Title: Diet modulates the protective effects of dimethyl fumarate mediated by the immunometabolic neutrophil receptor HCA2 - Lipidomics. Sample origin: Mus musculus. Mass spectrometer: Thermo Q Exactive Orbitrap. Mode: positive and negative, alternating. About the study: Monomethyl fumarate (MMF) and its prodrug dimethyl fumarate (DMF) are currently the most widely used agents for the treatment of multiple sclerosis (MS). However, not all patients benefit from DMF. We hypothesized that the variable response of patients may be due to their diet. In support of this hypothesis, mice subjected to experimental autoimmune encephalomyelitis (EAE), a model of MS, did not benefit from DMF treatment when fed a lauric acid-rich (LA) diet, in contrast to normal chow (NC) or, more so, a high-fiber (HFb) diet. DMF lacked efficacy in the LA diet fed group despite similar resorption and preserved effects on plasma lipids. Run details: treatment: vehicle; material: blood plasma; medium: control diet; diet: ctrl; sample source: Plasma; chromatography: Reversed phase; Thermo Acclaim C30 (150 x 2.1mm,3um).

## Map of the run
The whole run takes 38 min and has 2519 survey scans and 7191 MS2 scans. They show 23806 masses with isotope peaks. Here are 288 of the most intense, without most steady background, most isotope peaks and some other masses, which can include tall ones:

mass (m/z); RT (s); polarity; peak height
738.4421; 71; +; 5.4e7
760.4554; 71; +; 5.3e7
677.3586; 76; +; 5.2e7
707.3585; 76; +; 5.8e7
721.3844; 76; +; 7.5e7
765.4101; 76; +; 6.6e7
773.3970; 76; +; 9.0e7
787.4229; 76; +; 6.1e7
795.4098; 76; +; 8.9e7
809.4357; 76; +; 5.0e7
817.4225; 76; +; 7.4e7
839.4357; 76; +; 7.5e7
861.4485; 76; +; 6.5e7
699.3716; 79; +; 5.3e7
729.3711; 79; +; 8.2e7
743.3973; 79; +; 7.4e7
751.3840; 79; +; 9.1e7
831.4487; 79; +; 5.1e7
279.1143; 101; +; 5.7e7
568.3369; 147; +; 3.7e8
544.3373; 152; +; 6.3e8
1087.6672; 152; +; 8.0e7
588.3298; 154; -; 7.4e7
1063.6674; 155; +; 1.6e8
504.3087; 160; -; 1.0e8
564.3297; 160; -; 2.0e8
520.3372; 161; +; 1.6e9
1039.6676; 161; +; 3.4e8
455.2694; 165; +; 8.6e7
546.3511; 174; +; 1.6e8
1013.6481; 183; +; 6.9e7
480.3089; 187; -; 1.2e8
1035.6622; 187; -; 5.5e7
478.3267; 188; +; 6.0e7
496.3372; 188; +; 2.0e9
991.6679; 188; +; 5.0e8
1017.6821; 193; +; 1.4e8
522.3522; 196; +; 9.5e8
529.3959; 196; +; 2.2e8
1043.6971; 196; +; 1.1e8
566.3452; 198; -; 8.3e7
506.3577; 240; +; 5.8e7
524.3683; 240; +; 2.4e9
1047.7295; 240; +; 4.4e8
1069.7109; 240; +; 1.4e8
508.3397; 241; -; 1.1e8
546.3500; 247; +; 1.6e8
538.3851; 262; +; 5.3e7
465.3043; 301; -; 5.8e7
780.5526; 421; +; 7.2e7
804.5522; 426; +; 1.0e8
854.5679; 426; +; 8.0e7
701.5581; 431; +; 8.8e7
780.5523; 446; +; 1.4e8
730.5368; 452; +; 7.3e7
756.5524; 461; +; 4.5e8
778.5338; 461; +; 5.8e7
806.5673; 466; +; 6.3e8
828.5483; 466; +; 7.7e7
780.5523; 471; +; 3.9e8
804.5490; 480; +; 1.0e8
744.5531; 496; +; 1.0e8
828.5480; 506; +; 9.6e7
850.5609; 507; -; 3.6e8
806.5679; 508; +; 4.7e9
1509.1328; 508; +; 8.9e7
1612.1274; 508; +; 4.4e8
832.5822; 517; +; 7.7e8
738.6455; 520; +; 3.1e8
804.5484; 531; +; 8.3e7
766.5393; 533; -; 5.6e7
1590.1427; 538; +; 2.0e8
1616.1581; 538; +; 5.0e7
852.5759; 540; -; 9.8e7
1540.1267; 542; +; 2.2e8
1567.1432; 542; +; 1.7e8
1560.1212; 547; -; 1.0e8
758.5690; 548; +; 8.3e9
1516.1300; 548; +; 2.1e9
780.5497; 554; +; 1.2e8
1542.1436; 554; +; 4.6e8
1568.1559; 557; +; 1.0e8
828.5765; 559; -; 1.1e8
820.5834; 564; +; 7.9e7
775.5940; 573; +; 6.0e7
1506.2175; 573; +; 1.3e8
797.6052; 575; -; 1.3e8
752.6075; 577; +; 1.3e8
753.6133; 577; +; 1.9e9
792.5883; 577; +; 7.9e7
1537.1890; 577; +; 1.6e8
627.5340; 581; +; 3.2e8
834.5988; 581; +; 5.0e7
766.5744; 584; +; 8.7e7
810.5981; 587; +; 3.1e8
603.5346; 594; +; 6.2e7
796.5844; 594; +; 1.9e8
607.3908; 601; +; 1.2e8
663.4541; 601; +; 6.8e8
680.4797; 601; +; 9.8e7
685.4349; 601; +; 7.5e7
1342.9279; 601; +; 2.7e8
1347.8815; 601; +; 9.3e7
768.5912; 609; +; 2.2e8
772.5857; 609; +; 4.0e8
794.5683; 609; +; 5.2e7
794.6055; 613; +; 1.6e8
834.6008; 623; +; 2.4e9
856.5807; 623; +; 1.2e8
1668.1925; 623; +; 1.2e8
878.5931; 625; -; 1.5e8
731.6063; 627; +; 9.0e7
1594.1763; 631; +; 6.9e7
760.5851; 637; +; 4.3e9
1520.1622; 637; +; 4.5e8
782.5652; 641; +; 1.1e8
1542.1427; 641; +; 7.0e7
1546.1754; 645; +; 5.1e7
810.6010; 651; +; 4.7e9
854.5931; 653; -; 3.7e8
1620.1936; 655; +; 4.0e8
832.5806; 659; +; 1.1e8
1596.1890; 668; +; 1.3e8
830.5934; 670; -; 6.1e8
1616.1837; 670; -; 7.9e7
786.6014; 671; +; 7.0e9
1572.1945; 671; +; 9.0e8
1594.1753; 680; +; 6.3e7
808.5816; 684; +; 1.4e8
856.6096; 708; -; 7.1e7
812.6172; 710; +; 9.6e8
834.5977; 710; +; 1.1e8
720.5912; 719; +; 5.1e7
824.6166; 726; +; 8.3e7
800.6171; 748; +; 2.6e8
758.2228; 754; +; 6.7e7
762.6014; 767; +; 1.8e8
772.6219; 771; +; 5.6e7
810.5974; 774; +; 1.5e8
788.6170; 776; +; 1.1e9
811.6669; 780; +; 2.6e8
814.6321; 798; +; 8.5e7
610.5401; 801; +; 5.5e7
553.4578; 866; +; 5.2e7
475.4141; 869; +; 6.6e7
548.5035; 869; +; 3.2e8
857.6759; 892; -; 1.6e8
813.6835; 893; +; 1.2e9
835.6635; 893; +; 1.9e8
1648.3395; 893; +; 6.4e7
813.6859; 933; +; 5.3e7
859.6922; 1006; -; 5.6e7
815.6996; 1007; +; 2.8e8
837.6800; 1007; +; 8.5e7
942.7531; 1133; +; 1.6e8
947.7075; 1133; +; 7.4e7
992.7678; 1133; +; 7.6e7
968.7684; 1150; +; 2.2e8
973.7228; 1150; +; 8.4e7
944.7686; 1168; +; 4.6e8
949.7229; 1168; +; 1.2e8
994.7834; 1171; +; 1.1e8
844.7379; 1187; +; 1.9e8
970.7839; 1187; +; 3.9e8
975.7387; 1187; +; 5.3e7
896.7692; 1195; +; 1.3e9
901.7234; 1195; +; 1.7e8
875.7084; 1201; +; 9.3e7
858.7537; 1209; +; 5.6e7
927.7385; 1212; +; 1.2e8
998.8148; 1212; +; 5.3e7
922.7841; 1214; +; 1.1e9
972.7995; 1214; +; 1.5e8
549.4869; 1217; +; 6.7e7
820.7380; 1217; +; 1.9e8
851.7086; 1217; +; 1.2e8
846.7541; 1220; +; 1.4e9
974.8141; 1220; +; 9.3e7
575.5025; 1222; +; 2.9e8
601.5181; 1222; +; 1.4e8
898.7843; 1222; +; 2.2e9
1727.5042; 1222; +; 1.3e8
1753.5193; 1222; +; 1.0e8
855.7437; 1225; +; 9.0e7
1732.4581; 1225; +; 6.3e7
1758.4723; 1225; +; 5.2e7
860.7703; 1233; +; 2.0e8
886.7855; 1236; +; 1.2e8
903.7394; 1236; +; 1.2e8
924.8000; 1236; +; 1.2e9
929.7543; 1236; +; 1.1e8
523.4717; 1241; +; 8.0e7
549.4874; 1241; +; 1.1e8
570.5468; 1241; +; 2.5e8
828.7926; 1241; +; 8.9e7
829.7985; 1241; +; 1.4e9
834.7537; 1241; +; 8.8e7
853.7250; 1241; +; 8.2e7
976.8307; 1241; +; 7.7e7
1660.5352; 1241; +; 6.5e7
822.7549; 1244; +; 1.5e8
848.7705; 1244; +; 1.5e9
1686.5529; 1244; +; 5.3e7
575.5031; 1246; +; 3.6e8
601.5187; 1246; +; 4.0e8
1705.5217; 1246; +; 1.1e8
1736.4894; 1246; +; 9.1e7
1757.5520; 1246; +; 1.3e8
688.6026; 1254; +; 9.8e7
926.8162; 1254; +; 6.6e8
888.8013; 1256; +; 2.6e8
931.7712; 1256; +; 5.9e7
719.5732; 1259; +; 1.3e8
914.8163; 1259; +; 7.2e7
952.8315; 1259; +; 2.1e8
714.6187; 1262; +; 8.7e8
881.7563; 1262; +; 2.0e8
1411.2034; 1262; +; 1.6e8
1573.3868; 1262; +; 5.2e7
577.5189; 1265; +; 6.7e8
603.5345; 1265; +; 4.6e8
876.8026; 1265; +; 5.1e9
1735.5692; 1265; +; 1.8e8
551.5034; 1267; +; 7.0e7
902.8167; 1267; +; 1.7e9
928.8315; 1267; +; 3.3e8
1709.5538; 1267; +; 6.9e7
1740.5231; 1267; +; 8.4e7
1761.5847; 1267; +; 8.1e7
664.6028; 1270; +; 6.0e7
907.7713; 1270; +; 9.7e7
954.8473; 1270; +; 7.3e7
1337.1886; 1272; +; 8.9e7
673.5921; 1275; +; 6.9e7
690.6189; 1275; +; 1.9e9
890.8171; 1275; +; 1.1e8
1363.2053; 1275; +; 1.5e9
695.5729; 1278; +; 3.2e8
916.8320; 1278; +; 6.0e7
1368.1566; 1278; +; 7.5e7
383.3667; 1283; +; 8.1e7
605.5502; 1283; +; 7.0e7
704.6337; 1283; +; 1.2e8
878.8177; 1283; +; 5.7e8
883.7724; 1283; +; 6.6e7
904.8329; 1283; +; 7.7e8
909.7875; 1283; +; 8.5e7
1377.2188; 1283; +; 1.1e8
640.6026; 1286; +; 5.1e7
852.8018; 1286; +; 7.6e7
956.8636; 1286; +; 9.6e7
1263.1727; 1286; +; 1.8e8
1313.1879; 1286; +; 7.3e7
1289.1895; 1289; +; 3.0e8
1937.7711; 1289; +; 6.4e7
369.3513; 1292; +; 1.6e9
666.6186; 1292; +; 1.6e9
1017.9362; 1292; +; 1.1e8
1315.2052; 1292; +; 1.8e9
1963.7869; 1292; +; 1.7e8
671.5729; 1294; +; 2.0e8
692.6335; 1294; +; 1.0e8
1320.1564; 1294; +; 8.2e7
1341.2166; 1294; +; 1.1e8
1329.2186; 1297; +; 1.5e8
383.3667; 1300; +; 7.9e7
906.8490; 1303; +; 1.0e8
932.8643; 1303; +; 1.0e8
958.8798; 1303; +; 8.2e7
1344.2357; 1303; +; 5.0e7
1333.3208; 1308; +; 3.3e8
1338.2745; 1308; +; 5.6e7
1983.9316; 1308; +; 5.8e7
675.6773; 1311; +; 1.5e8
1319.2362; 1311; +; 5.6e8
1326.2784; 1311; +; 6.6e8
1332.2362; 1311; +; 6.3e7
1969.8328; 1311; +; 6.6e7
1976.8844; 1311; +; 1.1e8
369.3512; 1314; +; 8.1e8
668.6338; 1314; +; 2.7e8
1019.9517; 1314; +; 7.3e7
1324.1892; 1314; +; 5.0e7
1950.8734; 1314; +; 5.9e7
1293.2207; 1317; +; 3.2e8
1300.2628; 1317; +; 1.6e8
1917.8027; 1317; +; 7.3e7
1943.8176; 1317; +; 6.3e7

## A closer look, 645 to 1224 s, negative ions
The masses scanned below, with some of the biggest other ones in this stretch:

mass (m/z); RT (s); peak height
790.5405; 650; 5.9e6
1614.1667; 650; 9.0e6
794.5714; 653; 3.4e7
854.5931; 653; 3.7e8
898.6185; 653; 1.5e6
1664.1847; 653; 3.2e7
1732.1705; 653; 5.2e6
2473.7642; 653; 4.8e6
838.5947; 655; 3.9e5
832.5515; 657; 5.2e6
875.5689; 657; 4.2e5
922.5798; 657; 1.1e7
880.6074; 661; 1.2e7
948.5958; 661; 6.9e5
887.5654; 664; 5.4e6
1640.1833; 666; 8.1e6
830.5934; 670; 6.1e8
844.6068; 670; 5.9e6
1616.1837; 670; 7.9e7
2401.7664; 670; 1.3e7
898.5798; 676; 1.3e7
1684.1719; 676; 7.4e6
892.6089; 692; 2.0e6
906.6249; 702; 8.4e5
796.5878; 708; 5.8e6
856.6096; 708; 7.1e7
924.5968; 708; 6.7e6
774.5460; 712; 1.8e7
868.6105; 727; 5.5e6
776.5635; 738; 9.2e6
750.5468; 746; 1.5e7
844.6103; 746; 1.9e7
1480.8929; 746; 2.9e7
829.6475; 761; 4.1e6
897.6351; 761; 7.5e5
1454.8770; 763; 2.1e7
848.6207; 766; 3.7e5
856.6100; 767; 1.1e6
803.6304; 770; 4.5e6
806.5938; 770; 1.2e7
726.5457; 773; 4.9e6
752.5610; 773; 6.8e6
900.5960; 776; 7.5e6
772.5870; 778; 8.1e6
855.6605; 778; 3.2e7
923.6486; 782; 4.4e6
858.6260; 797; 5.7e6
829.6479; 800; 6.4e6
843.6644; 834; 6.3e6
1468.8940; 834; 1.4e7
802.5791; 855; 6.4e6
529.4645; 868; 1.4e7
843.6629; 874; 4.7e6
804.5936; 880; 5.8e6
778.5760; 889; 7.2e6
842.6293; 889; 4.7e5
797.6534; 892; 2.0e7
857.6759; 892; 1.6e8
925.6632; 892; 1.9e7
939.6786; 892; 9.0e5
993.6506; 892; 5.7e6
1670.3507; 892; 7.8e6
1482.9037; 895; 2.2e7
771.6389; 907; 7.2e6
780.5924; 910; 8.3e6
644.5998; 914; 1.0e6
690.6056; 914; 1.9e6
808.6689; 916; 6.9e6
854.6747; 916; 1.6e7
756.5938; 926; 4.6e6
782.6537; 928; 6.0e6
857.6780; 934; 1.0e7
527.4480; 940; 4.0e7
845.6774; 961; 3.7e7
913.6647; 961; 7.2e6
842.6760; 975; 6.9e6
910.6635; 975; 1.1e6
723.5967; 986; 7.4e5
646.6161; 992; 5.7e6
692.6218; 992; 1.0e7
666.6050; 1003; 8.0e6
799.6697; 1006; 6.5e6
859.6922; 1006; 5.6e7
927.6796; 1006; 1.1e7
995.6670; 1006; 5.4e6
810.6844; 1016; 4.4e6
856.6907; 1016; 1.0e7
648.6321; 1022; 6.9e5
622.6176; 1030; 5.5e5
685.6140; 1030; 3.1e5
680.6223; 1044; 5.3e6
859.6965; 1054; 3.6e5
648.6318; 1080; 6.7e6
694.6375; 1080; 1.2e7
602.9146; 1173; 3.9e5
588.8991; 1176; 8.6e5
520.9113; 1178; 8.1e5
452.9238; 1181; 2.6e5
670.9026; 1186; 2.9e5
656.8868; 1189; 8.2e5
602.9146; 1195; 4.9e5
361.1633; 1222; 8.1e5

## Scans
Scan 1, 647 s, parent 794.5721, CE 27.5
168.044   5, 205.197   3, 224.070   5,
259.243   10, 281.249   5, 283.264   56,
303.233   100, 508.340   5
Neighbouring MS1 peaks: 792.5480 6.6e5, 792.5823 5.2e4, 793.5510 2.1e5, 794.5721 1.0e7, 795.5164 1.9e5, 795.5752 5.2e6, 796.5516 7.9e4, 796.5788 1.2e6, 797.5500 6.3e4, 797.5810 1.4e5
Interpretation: C45H81NO8P-; most likely C45H82NO8P as [M-H]-. No structure assigned. (p = 0.98). Likely class: Glycerophospholipids.
Annotated peaks: 508.340 C25H51NO7P-; 303.233 C20H31O2-; 283.264 C18H35O2-; 281.249 C18H33O2-; 259.243 C19H31-; 224.070 C7H15NO5P-; 168.044 C4H11NO4P-

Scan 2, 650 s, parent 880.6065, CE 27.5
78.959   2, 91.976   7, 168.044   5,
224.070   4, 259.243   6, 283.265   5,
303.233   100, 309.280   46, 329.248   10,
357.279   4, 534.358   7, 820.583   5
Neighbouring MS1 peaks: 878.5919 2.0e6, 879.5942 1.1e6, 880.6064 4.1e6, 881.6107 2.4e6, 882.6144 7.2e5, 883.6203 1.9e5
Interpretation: Lipid: PC 20:1_20:4 (C48H86NO8P, [M+HCOO]-).
Annotated peaks: 820.583 C47H83NO8P-; 534.358 C27H53NO7P-; 357.279 C24H37O2-; 329.248 C22H33O2-; 309.280 C20H37O2-; 303.233 C20H31O2-; 283.265 C18H35O2-; 259.243 C19H31-; 168.044 C4H11NO4P-

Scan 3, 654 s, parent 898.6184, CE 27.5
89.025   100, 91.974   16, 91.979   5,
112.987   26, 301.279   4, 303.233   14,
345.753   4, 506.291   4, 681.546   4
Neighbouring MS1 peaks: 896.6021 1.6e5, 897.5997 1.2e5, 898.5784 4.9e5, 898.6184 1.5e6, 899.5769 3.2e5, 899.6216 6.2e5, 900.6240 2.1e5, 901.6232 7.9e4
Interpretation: Ion formula probably C49H89NO11P-. Another ion of the same compound would help confirm this. (p = 0.79).
Annotated peaks: 303.233 C20H31O2-; 89.025 C3H5O3-

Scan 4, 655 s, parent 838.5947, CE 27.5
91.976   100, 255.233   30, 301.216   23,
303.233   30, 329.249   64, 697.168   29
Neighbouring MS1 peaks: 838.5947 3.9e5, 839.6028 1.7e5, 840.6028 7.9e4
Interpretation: Probably PC O-38:5, C46H84NO7P, as [M+HCOO]-. (p = 0.78).
Annotated peaks: 329.249 C22H33O2-; 303.233 C20H31O2-; 255.233 C16H31O2-

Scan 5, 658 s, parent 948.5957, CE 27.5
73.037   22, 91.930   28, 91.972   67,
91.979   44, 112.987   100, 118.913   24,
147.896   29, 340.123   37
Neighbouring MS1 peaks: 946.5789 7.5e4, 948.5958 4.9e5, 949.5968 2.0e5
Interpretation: Elutes with scan 2, and the two masses fit one molecule, C48H86NO8P, as [M+HCOO]- there and [M+HCOO+HCOONa]- here. So this ion is probably C50H88NNaO12P-.

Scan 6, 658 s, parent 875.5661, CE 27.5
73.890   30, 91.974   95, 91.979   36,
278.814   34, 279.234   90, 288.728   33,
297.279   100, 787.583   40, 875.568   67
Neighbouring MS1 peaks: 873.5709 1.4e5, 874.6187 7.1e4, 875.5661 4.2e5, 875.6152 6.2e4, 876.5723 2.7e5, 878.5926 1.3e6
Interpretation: A weak lead: PI 37:2, C46H85O13P, [M-H]-. (p = 0.61).
Annotated peaks: 875.568 C46H84O13P- precursor; 787.583 C44H84O9P-; 297.279 C19H37O2-; 279.234 C18H31O2-

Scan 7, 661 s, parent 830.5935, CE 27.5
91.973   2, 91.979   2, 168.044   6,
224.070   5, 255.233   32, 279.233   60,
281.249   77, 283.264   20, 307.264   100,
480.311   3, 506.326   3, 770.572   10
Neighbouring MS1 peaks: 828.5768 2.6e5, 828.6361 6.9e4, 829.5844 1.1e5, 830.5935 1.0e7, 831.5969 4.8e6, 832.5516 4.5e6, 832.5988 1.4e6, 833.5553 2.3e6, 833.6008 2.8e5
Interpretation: [M+HCOO]- of PC 36:2, C44H84NO8P (rule-based lipid annotation).
Annotated peaks: 770.572 C43H81NO8P-; 307.264 C20H35O2-; 283.264 C18H35O2-; 281.249 C18H33O2-; 279.233 C18H31O2-; 255.233 C16H31O2-; 224.070 C7H15NO5P-; 168.044 C4H11NO4P-

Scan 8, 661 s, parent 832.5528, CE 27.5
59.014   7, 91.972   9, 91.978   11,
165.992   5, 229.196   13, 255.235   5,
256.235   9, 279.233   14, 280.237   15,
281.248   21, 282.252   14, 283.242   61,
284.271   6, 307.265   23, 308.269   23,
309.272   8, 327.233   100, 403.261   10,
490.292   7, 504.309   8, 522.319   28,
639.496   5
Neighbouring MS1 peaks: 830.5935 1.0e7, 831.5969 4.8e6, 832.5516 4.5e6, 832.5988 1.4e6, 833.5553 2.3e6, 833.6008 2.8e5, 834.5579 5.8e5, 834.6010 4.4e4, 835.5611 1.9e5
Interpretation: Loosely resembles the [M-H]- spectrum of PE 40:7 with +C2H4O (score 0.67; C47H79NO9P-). Small ions: 59.014 C2H3O2-.

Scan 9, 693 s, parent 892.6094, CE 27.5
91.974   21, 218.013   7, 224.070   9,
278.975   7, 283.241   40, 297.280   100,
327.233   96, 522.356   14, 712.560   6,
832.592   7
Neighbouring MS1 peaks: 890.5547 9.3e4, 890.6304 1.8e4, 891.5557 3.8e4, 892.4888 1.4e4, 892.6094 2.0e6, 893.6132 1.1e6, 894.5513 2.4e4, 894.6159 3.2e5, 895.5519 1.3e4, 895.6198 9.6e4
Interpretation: The fragments point to phosphatidylcholine: PC 19:0_22:6, C49H86NO8P, [M+HCOO]-.
Annotated peaks: 832.592 C48H83NO8P-; 522.356 C26H53NO7P-; 297.280 C19H37O2-; 224.070 C7H15NO5P-

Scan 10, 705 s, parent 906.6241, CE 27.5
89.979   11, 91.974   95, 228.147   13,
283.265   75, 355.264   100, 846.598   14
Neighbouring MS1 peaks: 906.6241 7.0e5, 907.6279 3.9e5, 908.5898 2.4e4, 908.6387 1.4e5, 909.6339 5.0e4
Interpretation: phosphatidylcholine; PC 18:0_24:6; C50H88NO8P; [M+HCOO]-.
Annotated peaks: 846.598 C49H85NO8P-; 283.265 C18H35O2-

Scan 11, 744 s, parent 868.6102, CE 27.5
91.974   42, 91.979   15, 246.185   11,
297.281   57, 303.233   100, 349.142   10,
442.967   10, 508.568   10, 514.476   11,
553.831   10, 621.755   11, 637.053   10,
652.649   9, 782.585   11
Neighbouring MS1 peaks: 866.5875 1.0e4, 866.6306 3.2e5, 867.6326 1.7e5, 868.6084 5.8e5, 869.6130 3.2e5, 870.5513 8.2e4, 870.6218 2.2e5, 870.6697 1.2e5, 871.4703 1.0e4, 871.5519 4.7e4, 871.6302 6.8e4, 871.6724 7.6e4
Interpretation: The ion is C48H87NO10P-. (p = 0.97).
Annotated peaks: 349.142 C15H26O7P-; 303.233 C20H31O2-; 297.281 C19H37O2-

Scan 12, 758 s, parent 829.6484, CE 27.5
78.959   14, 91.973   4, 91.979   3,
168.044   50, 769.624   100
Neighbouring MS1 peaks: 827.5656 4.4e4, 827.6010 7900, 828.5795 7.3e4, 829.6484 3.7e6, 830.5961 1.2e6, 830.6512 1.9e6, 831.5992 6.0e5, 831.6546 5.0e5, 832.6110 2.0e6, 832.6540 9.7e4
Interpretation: [M+HCOO]- of SM 40:2;O2, C45H89N2O6P. (p = 0.90).
Annotated peaks: 769.624 C44H86N2O6P-; 168.044 C4H11NO4P-; 78.959 O3P-

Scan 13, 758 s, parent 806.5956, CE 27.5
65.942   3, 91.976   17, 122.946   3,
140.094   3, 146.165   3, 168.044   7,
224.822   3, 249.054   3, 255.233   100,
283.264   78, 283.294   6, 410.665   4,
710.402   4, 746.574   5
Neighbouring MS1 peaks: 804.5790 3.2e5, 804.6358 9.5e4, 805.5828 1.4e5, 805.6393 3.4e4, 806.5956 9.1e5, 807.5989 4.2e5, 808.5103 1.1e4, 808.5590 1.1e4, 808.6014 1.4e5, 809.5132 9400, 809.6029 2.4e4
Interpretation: phosphatidylcholine; PC 16:0_18:0; C42H84NO8P; [M+HCOO]-.
Annotated peaks: 746.574 C41H81NO8P-; 283.264 C18H35O2-; 255.233 C16H31O2-; 168.044 C4H11NO4P-

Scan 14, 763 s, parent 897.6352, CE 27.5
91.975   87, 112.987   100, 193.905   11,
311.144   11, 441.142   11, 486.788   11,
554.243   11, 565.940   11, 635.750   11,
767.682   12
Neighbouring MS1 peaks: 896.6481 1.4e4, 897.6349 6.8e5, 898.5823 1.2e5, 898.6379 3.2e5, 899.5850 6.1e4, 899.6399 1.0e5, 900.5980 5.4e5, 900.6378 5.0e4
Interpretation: Elutes with scan 12, and the two masses fit one molecule, C45H89N2O6P, as [M+HCOO]- there and [M+HCOO+HCOONa]- here. The ion is then C47H91N2NaO10P-.
Annotated peaks: 112.987 C2H2NaO4-

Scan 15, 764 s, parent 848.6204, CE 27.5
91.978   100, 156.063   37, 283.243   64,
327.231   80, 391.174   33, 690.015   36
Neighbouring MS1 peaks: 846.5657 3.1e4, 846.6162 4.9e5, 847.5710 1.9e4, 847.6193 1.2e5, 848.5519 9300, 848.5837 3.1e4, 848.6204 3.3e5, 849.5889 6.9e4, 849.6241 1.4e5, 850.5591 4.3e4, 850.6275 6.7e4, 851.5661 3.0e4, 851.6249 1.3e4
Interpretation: Ion formula probably C49H87NO8P-. Another ion of the same compound would help confirm this.

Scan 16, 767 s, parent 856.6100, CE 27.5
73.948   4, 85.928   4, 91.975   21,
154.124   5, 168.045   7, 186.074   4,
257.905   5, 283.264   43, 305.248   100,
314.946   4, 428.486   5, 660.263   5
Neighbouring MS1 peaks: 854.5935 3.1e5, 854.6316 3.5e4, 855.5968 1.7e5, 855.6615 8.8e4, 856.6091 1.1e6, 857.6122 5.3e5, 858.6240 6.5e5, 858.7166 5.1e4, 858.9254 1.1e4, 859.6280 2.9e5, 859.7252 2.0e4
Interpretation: The ion is C47H87NO10P-. (p = 0.99). Likely class: Glycerophospholipids.
Annotated peaks: 305.248 C20H33O2-; 283.264 C18H35O2-; 154.124 C9H16NO-

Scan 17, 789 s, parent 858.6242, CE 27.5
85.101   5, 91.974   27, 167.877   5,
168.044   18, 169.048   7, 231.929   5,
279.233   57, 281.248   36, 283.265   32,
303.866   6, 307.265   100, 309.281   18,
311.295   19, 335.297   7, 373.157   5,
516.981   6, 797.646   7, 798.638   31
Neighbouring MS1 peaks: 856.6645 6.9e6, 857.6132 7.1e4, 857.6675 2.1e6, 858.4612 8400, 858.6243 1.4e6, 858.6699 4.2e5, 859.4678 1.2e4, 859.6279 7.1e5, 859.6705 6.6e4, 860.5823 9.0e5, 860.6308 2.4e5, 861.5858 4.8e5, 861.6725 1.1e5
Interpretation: [M+HCOO]- of PC 38:2, C46H88NO8P. (p = 0.91).
Annotated peaks: 373.157 C21H26O4P-; 335.297 C22H39O2-; 311.295 C20H39O2-; 309.281 C20H37O2-; 307.265 C20H35O2-; 283.265 C18H35O2-; 281.248 C18H33O2-; 279.233 C18H31O2-; 168.044 C4H11NO4P-; 85.101 C6H13-

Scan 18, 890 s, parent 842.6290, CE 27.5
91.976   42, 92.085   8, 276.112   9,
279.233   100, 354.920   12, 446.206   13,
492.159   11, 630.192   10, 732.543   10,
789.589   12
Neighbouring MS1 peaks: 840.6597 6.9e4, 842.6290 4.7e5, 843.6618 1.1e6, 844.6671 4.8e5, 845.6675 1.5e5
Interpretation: A weak lead: PC O-38:3, C46H88NO7P, [M+HCOO]-. (p = 0.68).
Annotated peaks: 789.589 C47H82O7P-; 279.233 C18H31O2-

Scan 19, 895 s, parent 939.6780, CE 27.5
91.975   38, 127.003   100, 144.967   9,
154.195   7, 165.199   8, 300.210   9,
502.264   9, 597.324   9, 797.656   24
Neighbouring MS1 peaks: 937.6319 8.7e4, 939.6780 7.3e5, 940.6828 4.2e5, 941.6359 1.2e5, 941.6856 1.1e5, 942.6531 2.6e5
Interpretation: The ion is C50H97N2NaO10P-. Another ion of the same compound would help confirm this. (p = 0.95).
Annotated peaks: 597.324 C29H51NaO9P-; 144.967 C2H3NaO4P-; 127.003 C3H4NaO4-

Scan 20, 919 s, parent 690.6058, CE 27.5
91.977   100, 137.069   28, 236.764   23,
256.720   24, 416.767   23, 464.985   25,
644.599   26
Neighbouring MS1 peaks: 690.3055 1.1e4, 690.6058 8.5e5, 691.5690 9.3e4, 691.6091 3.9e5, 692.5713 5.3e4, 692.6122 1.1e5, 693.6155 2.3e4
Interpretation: The ion is C43H80NO5-. Another ion of the same compound would help confirm this. (p = 0.91).
Annotated peaks: 644.599 C42H78NO3-

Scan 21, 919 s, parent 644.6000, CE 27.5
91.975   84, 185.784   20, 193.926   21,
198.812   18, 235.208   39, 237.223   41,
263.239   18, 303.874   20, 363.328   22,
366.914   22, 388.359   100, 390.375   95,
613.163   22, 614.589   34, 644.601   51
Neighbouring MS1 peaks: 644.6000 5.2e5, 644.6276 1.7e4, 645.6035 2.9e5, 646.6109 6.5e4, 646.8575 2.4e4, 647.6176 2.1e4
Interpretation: Appears at about the same time as scan 20, which has this ion among its fragments, so it may be a piece broken off in the ion source. From this scan alone: [M-H]- of Cer 42:3;O2, C42H79NO3. (p = 0.93).
Annotated peaks: 644.601 C42H78NO3- precursor; 614.589 C41H76NO2-; 390.375 C26H48NO-; 388.359 C26H46NO-; 363.328 C24H43O2-; 263.239 C18H31O-; 237.223 C16H29O-; 235.208 C16H27O-

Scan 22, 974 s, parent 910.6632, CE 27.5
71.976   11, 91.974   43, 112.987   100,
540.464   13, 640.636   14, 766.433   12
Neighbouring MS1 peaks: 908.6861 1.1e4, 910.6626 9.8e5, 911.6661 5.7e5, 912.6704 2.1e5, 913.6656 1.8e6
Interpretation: [M+CF3COO]- of HexCer 41:1;O2, C47H91NO8. Another ion of the same compound would help confirm this. (p = 0.91).
Annotated peaks: 112.987 C2F3O2-

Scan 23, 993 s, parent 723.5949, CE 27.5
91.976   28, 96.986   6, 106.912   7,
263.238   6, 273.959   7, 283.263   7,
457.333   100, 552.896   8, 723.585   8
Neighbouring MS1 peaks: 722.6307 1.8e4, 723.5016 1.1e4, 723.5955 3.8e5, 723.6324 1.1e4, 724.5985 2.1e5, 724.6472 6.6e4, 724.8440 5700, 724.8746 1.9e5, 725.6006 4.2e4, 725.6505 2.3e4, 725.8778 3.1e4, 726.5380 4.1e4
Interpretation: Tentative formulas, best first: C47H79O5- 0.46.

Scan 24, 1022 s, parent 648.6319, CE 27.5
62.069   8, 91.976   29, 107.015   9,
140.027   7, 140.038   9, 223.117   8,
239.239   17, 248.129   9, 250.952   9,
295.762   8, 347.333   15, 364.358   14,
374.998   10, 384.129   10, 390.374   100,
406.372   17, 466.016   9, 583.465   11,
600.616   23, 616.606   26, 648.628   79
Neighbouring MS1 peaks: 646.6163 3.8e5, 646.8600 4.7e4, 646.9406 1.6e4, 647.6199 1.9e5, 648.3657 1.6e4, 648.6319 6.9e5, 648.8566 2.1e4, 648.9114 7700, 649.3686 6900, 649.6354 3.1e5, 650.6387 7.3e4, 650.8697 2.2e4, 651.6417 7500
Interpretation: C42H82NO3-; most likely C42H83NO3 as [M-H]-. No structure assigned. (p = 0.94).
Annotated peaks: 648.628 C42H82NO3- precursor; 616.606 C41H78NO2-; 406.372 C26H48NO2-; 390.374 C26H48NO-; 364.358 C24H46NO-; 347.333 C24H43O-; 239.239 C16H31O-

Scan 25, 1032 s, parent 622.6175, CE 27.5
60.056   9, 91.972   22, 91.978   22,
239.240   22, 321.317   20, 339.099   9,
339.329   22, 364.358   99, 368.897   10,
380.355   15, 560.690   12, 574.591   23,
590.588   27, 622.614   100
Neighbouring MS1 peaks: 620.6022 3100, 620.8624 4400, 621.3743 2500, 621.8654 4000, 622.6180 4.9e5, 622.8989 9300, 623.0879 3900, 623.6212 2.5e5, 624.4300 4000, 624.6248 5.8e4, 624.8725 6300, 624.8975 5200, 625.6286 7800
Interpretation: A weak lead: Cer 40:0;O2, C40H81NO3, [M-H]-. (p = 0.51).
Annotated peaks: 622.614 C40H80NO3- precursor; 590.588 C39H76NO2-; 574.591 C39H76NO-; 380.355 C24H46NO2-; 364.358 C24H46NO-; 339.329 C22H43O2-; 321.317 C22H41O-; 239.240 C16H31O-

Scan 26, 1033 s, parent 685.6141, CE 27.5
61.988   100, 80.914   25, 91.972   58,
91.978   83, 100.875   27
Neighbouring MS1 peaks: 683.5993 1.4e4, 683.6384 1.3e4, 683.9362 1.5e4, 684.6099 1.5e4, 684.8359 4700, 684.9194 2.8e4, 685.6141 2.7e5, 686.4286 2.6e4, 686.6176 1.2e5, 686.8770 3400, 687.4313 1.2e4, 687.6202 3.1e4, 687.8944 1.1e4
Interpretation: Comes out with scan 25, and the two masses fit one molecule, C40H81NO3, as [M-H]- there and [M+NO3]- here. Without that clue: Likely inorganic or metal-containing ion. (p = 0.65)

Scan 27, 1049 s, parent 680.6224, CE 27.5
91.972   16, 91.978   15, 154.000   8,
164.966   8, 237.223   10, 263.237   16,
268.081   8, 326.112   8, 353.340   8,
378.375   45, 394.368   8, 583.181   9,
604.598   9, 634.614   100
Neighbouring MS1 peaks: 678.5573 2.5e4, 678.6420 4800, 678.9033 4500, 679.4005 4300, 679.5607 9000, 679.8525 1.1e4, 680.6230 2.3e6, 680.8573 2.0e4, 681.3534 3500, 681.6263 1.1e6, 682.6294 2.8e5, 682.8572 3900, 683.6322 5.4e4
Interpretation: The ion is C42H82NO5-. (p = 1.00).
Annotated peaks: 634.614 C41H80NO3-; 394.368 C25H48NO2-; 378.375 C25H48NO-; 263.237 C18H31O-; 237.223 C16H29O-

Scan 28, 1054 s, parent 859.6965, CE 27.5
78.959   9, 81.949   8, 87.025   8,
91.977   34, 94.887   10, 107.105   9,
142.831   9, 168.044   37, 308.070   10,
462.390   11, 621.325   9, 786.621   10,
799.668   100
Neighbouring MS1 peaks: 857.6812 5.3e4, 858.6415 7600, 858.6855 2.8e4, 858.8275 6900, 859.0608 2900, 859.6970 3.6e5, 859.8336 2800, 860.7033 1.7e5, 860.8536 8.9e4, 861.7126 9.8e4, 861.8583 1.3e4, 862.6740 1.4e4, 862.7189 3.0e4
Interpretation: The ion is C48H96N2O8P-. (p = 0.99).
Annotated peaks: 799.668 C46H92N2O6P-; 168.044 C4H11NO4P-; 78.959 O3P-

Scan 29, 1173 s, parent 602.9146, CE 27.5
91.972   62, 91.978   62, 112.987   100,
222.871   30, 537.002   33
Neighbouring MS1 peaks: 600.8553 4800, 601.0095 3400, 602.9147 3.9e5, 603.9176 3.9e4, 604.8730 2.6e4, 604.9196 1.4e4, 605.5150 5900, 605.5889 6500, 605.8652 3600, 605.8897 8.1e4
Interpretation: Likely inorganic or metal-containing ion. (p = 0.65)

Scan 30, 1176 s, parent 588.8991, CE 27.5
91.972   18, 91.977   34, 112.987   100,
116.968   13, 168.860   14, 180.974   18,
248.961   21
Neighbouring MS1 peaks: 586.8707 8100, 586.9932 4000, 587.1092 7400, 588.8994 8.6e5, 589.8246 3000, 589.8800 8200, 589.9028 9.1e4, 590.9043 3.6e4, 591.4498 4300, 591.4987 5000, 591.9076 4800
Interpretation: Likely inorganic or metal-containing ion. (p = 0.80)

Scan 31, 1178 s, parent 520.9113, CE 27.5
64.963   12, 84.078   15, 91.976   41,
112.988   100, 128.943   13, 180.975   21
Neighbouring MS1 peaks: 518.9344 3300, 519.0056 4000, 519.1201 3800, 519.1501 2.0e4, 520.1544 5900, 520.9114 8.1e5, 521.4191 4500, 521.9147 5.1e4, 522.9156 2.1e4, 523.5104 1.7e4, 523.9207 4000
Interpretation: Likely inorganic or metal-containing ion. (p = 0.80)

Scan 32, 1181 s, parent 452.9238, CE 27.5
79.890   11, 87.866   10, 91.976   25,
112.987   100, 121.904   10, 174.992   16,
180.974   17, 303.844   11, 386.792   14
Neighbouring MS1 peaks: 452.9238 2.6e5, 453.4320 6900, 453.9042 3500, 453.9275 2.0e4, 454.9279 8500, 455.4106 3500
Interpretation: Likely inorganic or metal-containing ion. A better scan would help confirm this. (p = 0.78)

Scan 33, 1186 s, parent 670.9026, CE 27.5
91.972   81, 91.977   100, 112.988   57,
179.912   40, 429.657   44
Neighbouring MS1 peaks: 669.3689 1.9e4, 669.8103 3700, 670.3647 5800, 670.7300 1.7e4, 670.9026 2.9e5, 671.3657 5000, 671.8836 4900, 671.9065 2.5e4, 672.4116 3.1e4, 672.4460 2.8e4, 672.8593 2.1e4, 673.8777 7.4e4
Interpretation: Likely inorganic or metal-containing ion. (p = 0.65)

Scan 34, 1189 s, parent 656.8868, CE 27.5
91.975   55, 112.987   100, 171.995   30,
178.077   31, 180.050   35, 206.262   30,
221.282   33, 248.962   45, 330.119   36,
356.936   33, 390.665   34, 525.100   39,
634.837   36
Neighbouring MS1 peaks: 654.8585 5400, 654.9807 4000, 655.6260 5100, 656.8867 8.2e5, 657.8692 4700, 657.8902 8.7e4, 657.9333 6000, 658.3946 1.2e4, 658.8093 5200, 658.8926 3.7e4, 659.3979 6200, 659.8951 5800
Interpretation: Likely inorganic or metal-containing ion. A better scan would help confirm this. (p = 0.78)

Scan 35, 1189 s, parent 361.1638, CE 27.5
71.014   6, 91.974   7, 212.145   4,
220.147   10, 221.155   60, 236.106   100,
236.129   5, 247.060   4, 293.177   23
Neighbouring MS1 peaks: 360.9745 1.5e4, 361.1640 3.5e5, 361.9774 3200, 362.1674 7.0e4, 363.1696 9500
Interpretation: Tentative formulas, best first: C20H25O6- 0.51. The first would be C20H26O6 as [M-H]-. Assuming C20H25O6-: fragments: 221.155 C14H21O2-, 71.014 C3H3O2-.

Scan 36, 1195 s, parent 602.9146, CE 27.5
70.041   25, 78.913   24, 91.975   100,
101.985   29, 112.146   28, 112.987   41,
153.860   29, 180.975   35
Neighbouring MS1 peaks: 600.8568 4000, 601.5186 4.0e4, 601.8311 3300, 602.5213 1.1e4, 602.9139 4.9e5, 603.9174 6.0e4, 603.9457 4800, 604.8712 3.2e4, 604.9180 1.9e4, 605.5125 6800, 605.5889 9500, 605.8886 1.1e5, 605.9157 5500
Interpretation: Likely inorganic or metal-containing ion. (p = 0.65)

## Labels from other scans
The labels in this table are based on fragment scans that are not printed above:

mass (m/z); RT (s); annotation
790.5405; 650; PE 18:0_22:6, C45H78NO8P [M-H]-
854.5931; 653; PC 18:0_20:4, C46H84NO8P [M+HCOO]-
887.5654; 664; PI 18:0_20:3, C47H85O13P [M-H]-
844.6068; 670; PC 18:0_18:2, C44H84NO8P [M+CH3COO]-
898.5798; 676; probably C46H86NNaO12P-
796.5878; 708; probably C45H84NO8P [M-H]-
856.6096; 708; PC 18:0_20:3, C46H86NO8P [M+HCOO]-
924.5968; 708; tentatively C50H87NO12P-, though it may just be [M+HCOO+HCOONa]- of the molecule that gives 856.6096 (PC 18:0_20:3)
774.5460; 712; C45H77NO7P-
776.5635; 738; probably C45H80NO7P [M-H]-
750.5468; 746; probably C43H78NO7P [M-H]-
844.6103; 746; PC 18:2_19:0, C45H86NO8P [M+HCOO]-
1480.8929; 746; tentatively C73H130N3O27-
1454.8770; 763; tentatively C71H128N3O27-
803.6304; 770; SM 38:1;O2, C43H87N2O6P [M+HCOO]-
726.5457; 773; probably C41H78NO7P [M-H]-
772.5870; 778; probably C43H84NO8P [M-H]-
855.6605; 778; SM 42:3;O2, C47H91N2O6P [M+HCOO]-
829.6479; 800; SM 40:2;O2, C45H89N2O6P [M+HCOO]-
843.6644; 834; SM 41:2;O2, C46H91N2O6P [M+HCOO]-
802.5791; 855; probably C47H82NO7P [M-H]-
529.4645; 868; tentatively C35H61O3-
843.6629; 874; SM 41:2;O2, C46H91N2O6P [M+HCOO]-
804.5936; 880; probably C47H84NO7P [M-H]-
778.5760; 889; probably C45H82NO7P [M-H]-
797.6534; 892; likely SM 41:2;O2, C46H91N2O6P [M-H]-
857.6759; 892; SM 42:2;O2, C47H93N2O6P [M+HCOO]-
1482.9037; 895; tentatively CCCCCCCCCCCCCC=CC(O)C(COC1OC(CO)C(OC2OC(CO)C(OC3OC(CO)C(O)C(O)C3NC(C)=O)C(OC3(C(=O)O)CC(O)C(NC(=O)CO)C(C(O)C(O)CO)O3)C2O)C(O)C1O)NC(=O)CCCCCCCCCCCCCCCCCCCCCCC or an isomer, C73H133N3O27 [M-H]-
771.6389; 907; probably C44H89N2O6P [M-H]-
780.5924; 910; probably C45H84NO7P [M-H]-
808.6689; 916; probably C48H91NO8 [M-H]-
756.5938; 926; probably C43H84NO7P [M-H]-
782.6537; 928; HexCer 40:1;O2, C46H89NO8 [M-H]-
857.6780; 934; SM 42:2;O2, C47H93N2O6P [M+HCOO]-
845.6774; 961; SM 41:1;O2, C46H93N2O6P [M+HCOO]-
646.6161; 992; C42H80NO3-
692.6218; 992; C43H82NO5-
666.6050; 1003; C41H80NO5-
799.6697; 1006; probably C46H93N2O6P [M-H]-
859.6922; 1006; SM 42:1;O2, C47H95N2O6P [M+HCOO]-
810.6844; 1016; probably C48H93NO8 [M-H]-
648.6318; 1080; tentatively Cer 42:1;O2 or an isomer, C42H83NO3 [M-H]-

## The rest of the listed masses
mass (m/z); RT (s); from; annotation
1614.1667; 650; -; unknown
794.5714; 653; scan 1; probably C45H82NO8P [M-H]-
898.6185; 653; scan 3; tentatively C49H89NO11P-
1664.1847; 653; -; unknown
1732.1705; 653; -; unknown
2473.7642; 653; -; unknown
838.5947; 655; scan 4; likely PC O-38:5, C46H84NO7P [M+HCOO]-
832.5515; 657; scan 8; unknown
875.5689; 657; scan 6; tentatively PI 37:2, C46H85O13P [M-H]-
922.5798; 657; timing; probably [M+HCOO+HCOONa]- of the molecule that gives 854.5931 (PC 18:0_20:4)
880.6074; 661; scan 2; PC 20:1_20:4, C48H86NO8P [M+HCOO]-
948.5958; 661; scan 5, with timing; probably [M+HCOO+HCOONa]- of the molecule that gives 880.6074 (PC 20:1_20:4)
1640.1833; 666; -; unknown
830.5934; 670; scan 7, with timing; probably [M+HCOO]- of the molecule that gives 844.6068 (PC 18:0_18:2)
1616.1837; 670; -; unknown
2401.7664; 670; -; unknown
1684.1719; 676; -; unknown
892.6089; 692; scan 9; PC 19:0_22:6, C49H86NO8P [M+HCOO]-
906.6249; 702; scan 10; PC 18:0_24:6, C50H88NO8P [M+HCOO]-
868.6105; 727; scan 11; C48H87NO10P-
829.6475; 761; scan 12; SM 40:2;O2, C45H89N2O6P [M+HCOO]-
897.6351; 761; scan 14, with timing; probably [M+HCOO+HCOONa]- of the molecule that gives 829.6475 (SM 40:2;O2)
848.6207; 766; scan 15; tentatively C49H87NO8P-
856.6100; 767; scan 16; C47H87NO10P-
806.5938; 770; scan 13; PC 16:0_18:0, C42H84NO8P [M+HCOO]-
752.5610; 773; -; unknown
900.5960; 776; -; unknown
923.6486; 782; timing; probably [M+HCOO+HCOONa]- of the molecule that gives 855.6605 (SM 42:3;O2)
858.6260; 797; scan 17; PC 38:2, C46H88NO8P [M+HCOO]-
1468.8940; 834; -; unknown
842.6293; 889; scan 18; tentatively PC O-38:3, C46H88NO7P [M+HCOO]-
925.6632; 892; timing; probably [M+HCOO+HCOONa]- of the molecule that gives 857.6759 (SM 42:2;O2)
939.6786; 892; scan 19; probably C50H97N2NaO10P-
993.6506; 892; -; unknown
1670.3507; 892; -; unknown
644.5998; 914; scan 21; Cer 42:3;O2, C42H79NO3 [M-H]-
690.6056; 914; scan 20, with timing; probably [M+HCOO]- of the molecule that gives 644.5998 (Cer 42:3;O2)
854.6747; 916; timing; probably [M+HCOO]- of the molecule that gives 808.6689 (C48H91NO8)
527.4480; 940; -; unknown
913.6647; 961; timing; probably [M+HCOO+HCOONa]- of the molecule that gives 845.6774 (SM 41:1;O2)
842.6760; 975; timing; probably [M+HCOO]- of the molecule that gives 910.6635 (likely HexCer 41:1;O2)
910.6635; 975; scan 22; likely HexCer 41:1;O2, C47H91NO8 [M+CF3COO]-
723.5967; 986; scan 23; unknown
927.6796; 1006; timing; probably [M+HCOO+HCOONa]- of the molecule that gives 859.6922 (SM 42:1;O2)
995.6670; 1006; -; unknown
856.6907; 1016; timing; probably [M+HCOO]- of the molecule that gives 810.6844 (C48H93NO8)
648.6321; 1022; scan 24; probably C42H83NO3 [M-H]-
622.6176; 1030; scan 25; tentatively Cer 40:0;O2, C40H81NO3 [M-H]-
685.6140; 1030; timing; probably [M+NO3]- of the molecule that gives 622.6176 (tentatively Cer 40:0;O2)
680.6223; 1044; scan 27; C42H82NO5-
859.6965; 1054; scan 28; C48H96N2O8P-
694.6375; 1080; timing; probably [M+HCOO]- of the molecule that gives 648.6318 (tentatively Cer 42:1;O2 or an isomer)
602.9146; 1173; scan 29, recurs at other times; probably an inorganic or metal-containing ion (perhaps background, or a peak's tail)
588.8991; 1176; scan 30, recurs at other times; probably an inorganic or metal-containing ion (perhaps background, or a peak's tail)
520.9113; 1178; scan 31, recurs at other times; probably an inorganic or metal-containing ion (perhaps background, or a peak's tail)
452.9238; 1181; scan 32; probably an inorganic or metal-containing ion
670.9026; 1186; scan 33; probably an inorganic or metal-containing ion
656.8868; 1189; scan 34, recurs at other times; probably an inorganic or metal-containing ion (perhaps background, or a peak's tail)
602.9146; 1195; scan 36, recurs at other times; probably an inorganic or metal-containing ion (perhaps background, or a peak's tail)
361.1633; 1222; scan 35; unknown

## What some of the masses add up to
- At 653 s, 2 masses probably come from one molecule, PC 18:0_20:4 (C46H84NO8P): 854.5931 [M+HCOO]- and 922.5798 [M+HCOO+HCOONa]-.
- At 661 s, 2 masses probably come from one molecule, PC 20:1_20:4 (C48H86NO8P): 880.6074 [M+HCOO]- and 948.5958 [M+HCOO+HCOONa]-.
- At 670 s, 2 masses probably come from one molecule, PC 18:0_18:2 (C44H84NO8P): 844.6068 [M+CH3COO]- and 830.5934 [M+HCOO]-.
- At 761 s, 2 masses probably come from one molecule, SM 40:2;O2 (C45H89N2O6P): 829.6475 [M+HCOO]- and 897.6351 [M+HCOO+HCOONa]-.
- At 778 s, 2 masses probably come from one molecule, SM 42:3;O2 (C47H91N2O6P): 855.6605 [M+HCOO]- and 923.6486 [M+HCOO+HCOONa]-.
- At 892 s, 2 masses probably come from one molecule, SM 42:2;O2 (C47H93N2O6P): 857.6759 [M+HCOO]- and 925.6632 [M+HCOO+HCOONa]-.
- At 914 s, 2 masses probably come from one molecule, Cer 42:3;O2 (C42H79NO3): 644.5998 [M-H]- and 690.6056 [M+HCOO]-.
- At 916 s, 2 masses probably come from one molecule, C48H91NO8: 808.6689 [M-H]- and 854.6747 [M+HCOO]-.
- At 961 s, 2 masses probably come from one molecule, SM 41:1;O2 (C46H93N2O6P): 845.6774 [M+HCOO]- and 913.6647 [M+HCOO+HCOONa]-.
- At 975 s, 2 masses probably come from one molecule, likely HexCer 41:1;O2 (C47H91NO8): 910.6635 [M+CF3COO]- and 842.6760 [M+HCOO]-.
- At 1006 s, 2 masses probably come from one molecule, SM 42:1;O2 (C47H95N2O6P): 859.6922 [M+HCOO]- and 927.6796 [M+HCOO+HCOONa]-.
- At 1016 s, 2 masses probably come from one molecule, C48H93NO8: 810.6844 [M-H]- and 856.6907 [M+HCOO]-.
- At 1030 s, 2 masses probably come from one molecule, tentatively Cer 40:0;O2 (C40H81NO3): 622.6176 [M-H]- and 685.6140 [M+NO3]-.
- At 1080 s, 2 masses probably come from one molecule, tentatively Cer 42:1;O2 or an isomer (C42H83NO3): 648.6318 [M-H]- and 694.6375 [M+HCOO]-.